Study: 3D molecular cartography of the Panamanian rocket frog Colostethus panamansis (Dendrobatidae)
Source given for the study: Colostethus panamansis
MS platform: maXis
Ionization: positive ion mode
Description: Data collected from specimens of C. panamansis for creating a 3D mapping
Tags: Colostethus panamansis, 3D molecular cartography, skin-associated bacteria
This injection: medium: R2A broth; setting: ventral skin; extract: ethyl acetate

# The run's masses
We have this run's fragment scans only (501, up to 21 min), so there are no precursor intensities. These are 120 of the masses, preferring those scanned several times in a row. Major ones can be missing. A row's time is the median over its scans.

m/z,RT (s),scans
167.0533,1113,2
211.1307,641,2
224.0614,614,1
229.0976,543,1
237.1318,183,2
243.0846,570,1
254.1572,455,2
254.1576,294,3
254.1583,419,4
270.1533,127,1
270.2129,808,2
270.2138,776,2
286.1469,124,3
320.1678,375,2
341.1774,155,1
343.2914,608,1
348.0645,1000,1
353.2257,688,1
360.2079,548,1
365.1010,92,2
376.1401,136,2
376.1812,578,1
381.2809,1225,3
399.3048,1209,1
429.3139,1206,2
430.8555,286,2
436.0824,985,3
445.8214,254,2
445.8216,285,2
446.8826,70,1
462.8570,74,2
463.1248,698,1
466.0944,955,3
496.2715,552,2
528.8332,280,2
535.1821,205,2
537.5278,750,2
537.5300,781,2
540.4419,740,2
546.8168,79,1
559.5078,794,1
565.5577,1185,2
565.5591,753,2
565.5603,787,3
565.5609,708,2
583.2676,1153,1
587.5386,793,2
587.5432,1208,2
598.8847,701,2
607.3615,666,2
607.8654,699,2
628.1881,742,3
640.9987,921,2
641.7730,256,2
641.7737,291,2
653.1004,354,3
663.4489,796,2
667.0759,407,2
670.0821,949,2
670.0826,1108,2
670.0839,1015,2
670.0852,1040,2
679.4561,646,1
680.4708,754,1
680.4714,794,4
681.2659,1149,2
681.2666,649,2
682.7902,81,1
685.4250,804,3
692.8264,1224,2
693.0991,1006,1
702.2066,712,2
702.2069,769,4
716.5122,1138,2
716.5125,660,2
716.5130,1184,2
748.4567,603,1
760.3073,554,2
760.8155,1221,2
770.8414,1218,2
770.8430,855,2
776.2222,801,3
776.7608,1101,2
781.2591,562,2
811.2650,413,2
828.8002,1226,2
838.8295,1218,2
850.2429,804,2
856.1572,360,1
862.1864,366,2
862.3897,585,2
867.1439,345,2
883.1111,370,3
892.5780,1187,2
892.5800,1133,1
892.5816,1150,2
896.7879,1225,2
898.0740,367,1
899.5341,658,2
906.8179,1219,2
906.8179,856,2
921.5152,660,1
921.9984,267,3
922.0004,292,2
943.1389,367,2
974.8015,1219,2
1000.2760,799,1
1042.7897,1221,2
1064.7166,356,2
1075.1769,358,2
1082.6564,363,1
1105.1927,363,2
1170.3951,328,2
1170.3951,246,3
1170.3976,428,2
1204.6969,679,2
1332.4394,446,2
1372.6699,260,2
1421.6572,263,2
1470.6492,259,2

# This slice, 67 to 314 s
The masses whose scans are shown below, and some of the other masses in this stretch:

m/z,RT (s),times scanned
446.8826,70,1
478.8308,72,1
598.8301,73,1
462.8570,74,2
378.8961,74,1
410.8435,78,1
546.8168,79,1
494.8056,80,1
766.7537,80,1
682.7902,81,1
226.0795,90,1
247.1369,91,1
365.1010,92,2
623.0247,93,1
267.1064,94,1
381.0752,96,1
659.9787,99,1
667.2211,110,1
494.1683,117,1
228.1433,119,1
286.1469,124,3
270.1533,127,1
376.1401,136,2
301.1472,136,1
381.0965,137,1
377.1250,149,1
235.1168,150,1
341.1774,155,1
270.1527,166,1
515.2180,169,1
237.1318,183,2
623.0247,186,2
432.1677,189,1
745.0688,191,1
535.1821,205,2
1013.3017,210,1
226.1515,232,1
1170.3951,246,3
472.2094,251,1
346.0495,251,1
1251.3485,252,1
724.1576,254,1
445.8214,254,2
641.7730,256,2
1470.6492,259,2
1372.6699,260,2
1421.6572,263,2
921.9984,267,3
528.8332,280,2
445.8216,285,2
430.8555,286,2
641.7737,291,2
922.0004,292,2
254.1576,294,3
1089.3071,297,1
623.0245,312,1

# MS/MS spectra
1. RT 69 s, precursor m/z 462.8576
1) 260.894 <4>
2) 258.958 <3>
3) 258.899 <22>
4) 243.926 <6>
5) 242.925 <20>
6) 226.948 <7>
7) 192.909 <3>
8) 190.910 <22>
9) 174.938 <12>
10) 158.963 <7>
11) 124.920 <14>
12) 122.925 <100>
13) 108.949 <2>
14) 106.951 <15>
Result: Reads as inorganic or metal-containing ion.

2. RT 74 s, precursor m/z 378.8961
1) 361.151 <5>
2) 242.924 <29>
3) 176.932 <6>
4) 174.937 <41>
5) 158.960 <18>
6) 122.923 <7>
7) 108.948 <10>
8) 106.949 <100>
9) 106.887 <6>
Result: Reads as inorganic or metal-containing ion.

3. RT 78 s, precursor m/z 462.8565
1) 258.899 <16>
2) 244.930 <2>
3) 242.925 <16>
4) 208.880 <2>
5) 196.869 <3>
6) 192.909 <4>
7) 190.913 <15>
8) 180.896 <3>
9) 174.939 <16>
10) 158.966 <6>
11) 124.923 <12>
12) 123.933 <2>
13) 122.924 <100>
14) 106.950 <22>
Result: Reads as inorganic or metal-containing ion.

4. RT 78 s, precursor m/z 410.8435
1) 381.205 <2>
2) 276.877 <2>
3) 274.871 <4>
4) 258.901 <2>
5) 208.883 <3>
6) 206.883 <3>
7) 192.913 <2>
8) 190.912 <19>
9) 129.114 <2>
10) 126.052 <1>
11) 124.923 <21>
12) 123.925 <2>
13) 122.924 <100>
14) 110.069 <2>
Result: Reads as inorganic or metal-containing ion.

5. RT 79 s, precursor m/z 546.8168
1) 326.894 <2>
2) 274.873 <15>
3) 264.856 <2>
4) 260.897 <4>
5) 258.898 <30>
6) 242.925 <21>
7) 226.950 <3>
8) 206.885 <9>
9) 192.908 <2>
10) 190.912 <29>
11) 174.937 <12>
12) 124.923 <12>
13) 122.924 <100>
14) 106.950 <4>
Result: Reads as inorganic or metal-containing ion.

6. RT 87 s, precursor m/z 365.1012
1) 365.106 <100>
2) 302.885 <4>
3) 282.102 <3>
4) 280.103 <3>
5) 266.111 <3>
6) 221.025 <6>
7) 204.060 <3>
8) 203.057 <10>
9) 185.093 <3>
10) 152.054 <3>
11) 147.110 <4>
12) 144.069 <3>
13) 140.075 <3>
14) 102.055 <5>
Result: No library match. No confident formula. Small ions: 102.055 C4H8NO2+.

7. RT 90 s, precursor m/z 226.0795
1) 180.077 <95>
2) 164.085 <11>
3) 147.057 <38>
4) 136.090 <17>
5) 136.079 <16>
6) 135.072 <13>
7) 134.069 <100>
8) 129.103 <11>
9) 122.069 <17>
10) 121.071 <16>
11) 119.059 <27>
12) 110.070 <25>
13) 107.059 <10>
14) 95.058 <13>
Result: Composition C9H12N3O4+; not identified further. This scan alone may not settle the call.

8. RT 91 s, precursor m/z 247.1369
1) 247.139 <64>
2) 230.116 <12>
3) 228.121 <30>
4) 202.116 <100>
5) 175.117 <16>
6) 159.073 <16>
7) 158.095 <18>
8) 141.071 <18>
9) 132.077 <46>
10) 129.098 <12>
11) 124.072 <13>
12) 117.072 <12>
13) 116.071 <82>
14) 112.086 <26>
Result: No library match. No confident formula. Losses from the precursor: CH3NO to 202.116.

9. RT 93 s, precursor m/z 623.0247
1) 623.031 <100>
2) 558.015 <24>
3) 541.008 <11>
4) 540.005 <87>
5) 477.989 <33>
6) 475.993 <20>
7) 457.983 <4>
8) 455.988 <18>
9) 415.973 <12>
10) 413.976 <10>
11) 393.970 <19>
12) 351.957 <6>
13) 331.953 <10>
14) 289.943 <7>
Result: Reads as inorganic or metal-containing ion.

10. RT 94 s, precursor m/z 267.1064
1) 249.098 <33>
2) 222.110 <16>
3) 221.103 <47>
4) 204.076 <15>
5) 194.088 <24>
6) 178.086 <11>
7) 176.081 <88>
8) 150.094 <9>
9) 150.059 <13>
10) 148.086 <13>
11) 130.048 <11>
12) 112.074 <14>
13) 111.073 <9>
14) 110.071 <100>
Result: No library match. Formula candidates: C9H16N4NaO4+, score 0.10.

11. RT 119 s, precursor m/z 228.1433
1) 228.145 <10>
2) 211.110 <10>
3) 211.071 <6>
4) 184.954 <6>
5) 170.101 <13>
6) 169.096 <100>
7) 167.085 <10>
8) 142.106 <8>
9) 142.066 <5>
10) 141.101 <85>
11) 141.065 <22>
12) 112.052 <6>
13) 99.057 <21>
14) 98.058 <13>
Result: C9H18N5O2+; most likely C9H17N5O2 as [M+H]+. No structure assigned. Likely class: Carboxylic acids and derivatives. This scan alone may not settle the call.
Structure candidates for C9H17N5O2 [M+H]+, most likely first: CC1NC(=O)C(CCCNC(=N)N)NC1=O (in silico): 0.12; something else: 0.88
Peak assignments: 228.145 C9H18N5O2+ precursor; 169.096 C8H13N2O2+ (loss of CH5N3); 99.057 C4H7N2O+

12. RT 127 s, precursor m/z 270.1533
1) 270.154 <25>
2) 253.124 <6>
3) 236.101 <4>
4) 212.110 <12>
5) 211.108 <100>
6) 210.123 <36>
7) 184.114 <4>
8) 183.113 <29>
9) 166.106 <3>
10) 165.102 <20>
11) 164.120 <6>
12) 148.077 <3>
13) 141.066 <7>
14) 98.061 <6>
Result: C11H20N5O3+; most likely C11H19N5O3 as [M+H]+. No structure assigned.
Peak assignments: 270.154 C11H20N5O3+ precursor; 211.108 C10H15N2O3+ (loss of CH5N3); 210.123 C10H16N3O2+ (loss of CH4N2O); 183.113 C9H15N2O2+ (loss of C2H5N3O); 165.102 C9H13N2O+; 164.120 C9H14N3+; 141.066 C6H9N2O2+; 98.061 C5H8NO+

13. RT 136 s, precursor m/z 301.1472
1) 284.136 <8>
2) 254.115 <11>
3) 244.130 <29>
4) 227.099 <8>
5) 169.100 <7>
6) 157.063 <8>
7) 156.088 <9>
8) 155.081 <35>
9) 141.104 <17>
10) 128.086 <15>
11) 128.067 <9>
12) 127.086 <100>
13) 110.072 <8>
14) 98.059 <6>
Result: Tentative composition C12H21N4O5+. This scan alone may not settle the call.
Peak assignments: 254.115 C11H16N3O4+ (loss of CH5NO); 244.130 C10H18N3O4+ (loss of C2H3NO); 155.081 C7H11N2O2+; 141.104 C7H13N2O+; 127.086 C6H11N2O+; 110.072 C5H8N3+; 98.059 C5H8NO+

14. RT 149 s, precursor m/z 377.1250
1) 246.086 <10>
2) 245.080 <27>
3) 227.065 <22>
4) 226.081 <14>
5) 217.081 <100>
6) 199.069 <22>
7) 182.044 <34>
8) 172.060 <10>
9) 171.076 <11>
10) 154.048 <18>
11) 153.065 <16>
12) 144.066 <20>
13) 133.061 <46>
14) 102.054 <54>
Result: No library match. No confident formula. Losses from the precursor: C5H8O4 to 245.080. Small ions: 102.054 C4H8NO2+.

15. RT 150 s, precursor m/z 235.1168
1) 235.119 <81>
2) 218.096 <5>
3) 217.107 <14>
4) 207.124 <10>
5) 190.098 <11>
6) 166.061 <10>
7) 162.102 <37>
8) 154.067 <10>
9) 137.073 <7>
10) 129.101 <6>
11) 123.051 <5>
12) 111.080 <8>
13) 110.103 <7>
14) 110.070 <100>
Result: Tentatively Cyclo(his-pro), O=C1C(Cc2cnc[nH]2)N=C(O)C2CCCN12 (C11H14N4O2, [M+H]+). Likely class: Carboxylic acids and derivatives.
Structure candidates for C11H14N4O2 [M+H]+, most likely first: Cyclo(his-pro), O=C1C(Cc2cnc[nH]2)N=C(O)C2CCCN12: 0.56; something else: 0.44
Peak assignments: 235.119 C11H15N4O2+ precursor; 217.107 C11H13N4O+ (loss of H2O); 207.124 C10H15N4O+ (loss of CO); 190.098 C10H12N3O+ (loss of CH3NO); 166.061 C7H8N3O2+ (loss of C4H7N); 162.102 C9H12N3+ (loss of C2H3NO2); 111.080 C7H11O+; 110.070 C5H8N3+

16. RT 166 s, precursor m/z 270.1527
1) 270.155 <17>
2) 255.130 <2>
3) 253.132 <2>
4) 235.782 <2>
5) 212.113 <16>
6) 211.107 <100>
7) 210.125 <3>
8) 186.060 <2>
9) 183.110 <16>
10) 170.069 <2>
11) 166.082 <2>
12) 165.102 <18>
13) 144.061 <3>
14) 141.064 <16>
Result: Tentative composition C11H20N5O3+.
Peak assignments: 270.155 C11H20N5O3+ precursor; 211.107 C10H15N2O3+ (loss of CH5N3); 165.102 C9H13N2O+

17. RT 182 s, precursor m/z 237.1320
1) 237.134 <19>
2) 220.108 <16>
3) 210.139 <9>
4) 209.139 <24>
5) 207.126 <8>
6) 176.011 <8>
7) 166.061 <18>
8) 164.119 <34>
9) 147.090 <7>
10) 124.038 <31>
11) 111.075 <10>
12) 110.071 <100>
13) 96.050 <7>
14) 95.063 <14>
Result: C11H17N4O2+; most likely C11H16N4O2 as [M+H]+. No structure assigned. This scan alone may not settle the call.
Peak assignments: 237.134 C11H17N4O2+ precursor; 220.108 C11H14N3O2+ (loss of NH3); 209.139 C10H17N4O+ (loss of CO); 207.126 C10H15N4O+ (loss of CH2O); 166.061 C7H8N3O2+ (loss of C4H9N); 147.090 C9H11N2+ (loss of C2H6N2O2); 124.038 C6H6NO2+; 110.071 C5H8N3+

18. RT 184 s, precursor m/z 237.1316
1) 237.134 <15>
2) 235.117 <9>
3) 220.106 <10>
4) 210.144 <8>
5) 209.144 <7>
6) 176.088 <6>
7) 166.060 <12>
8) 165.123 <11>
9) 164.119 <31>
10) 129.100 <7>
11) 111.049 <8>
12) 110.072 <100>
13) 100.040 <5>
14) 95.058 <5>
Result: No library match. Formula candidates: C9H18N4NaO2+, score 0.20; C14H21OS+, score 0.09. Small ions: 100.040 C4H6NO2+.

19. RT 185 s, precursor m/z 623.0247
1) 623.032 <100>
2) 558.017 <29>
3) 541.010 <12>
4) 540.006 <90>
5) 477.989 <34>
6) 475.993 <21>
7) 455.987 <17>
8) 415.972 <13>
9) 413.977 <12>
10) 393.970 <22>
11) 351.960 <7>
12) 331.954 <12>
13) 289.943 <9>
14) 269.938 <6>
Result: Reads as inorganic or metal-containing ion.

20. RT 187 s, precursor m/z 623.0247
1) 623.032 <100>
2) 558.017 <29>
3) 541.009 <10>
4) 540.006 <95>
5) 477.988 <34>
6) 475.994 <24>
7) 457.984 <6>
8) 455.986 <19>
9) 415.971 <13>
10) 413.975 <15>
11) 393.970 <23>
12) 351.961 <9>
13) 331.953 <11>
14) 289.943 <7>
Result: Reads as inorganic or metal-containing ion.

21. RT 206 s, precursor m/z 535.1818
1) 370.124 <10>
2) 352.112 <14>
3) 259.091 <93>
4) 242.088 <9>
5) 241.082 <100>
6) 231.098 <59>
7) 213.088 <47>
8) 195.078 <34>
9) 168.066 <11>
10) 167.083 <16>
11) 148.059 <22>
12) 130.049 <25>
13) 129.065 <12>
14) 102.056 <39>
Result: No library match. Formula candidates: C18H35N2O14S+, score 0.11. Small ions: 102.056 C4H8NO2+.

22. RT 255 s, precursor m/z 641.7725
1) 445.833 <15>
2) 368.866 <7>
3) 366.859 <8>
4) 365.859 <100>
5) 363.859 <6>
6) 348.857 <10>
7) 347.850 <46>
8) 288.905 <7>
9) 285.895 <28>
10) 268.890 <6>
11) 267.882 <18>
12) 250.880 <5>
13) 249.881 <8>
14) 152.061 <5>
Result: Reads as inorganic or metal-containing ion.

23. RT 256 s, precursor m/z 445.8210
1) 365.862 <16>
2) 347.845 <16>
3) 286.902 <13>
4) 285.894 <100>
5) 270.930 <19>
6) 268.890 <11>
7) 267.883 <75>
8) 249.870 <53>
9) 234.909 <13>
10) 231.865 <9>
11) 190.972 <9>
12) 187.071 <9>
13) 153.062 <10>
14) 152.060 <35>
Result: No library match. No confident formula. Losses from the precursor: SO3 to 365.862, H3PO4 to 347.845.

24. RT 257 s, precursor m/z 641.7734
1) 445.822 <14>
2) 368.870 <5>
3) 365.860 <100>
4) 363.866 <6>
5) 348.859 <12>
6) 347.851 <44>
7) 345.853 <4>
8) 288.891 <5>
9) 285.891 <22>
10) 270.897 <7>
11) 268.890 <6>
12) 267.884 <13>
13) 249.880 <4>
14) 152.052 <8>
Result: Reads as inorganic or metal-containing ion. This scan alone may not settle the call.

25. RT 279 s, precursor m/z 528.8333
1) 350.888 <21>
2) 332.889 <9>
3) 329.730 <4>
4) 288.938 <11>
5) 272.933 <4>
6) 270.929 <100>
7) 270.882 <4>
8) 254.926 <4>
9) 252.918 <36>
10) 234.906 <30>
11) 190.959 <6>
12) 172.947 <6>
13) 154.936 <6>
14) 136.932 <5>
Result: Reads as inorganic or metal-containing ion.

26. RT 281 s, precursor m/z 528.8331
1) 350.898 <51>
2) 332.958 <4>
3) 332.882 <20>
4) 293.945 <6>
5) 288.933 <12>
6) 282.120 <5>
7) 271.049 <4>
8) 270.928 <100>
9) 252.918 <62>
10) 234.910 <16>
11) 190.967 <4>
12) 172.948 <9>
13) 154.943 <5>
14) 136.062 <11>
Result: Reads as inorganic or metal-containing ion.

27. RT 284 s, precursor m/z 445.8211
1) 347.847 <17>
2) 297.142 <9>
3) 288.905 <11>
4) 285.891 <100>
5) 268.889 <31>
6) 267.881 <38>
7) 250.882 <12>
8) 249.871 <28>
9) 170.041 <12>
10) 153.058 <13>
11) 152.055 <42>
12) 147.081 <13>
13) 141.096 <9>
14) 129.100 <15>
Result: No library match. No confident formula. Losses from the precursor: H3PO4 to 347.847.

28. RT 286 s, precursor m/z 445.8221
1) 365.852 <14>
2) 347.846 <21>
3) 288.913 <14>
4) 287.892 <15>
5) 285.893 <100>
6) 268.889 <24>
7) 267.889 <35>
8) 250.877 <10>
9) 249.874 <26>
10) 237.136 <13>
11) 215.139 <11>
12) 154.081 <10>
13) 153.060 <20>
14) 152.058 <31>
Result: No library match. No confident formula. Losses from the precursor: HPO3 to 365.852, H3PO4 to 347.846.

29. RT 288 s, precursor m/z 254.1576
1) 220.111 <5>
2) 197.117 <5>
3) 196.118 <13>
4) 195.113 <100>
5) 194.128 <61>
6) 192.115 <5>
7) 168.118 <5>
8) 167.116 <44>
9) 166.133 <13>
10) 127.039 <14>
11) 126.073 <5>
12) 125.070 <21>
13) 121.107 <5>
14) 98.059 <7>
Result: [M+H]+ of C11H19N5O2; a weak lead is Verpacamide A, NC(N)=NCCCC1NC(=O)C2CCCN2C1=O or something close to it. Likely class: Carboxylic acids and derivatives.
Structure candidates for C11H19N5O2 [M+H]+, most likely first: Verpacamide A, NC(N)=NCCCC1NC(=O)C2CCCN2C1=O: 0.37; something else: 0.63
Peak assignments: 195.113 C10H15N2O2+ (loss of CH5N3); 194.128 C10H16N3O+ (loss of CH4N2O); 192.115 C10H14N3O+ (loss of CH6N2O); 166.133 C9H16N3+ (loss of C2H4N2O2); 98.059 C5H8NO+

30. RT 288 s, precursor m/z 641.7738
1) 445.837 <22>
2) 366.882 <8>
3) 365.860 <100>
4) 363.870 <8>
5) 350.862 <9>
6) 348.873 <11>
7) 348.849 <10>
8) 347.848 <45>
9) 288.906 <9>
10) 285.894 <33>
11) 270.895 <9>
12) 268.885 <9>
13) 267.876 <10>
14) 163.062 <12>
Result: Reads as inorganic or metal-containing ion. This scan alone may not settle the call.

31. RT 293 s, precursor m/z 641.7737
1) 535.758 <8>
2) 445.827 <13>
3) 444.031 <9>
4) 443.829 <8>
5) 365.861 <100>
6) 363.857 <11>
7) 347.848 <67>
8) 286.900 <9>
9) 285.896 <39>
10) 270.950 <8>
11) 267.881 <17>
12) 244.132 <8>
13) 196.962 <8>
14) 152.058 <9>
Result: Reads as inorganic or metal-containing ion.

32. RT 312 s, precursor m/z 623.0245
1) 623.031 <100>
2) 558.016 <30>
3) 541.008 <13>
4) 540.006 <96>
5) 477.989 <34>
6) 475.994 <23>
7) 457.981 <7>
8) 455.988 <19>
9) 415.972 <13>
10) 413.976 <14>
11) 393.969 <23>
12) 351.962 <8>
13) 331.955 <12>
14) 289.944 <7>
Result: Reads as inorganic or metal-containing ion.

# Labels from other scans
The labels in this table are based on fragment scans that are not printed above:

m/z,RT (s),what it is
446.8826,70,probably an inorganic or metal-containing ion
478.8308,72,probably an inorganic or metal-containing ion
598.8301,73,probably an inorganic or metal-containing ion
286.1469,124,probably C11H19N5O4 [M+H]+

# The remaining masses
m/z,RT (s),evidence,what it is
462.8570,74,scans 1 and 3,probably an inorganic or metal-containing ion
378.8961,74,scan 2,probably an inorganic or metal-containing ion
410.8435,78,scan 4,probably an inorganic or metal-containing ion
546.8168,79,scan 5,probably an inorganic or metal-containing ion
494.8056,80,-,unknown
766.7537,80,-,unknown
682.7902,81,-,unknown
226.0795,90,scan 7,probably C9H12N3O4+
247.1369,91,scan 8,unknown
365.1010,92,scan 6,unknown
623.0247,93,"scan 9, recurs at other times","probably an inorganic or metal-containing ion (perhaps background, or a peak's tail)"
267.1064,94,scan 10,unknown
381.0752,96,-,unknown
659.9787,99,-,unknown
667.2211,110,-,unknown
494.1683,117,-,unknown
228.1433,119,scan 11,probably C9H17N5O2 [M+H]+
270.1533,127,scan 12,probably C11H19N5O3 [M+H]+
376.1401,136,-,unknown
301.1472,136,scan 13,tentatively C12H21N4O5+
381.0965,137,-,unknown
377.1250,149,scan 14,unknown
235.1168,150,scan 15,"tentatively Cyclo(his-pro), C11H14N4O2 [M+H]+"
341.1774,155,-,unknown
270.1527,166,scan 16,tentatively C11H20N5O3+
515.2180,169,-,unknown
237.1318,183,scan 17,probably C11H16N4O2 [M+H]+
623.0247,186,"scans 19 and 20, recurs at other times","probably an inorganic or metal-containing ion (perhaps background, or a peak's tail)"
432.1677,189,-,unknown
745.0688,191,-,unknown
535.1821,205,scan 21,unknown
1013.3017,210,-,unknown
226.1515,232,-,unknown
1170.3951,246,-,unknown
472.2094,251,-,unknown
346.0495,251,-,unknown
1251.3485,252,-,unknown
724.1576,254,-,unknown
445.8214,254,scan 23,unknown
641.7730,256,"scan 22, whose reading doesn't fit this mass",unknown
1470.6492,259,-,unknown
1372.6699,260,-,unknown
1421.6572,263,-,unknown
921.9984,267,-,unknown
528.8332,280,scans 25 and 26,probably an inorganic or metal-containing ion
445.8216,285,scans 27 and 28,unknown
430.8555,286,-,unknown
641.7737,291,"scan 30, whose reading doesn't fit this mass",unknown
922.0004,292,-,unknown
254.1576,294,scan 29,"tentatively Verpacamide A or an isomer, C11H19N5O2 [M+H]+"
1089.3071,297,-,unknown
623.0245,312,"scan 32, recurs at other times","probably an inorganic or metal-containing ion (perhaps background, or a peak's tail)"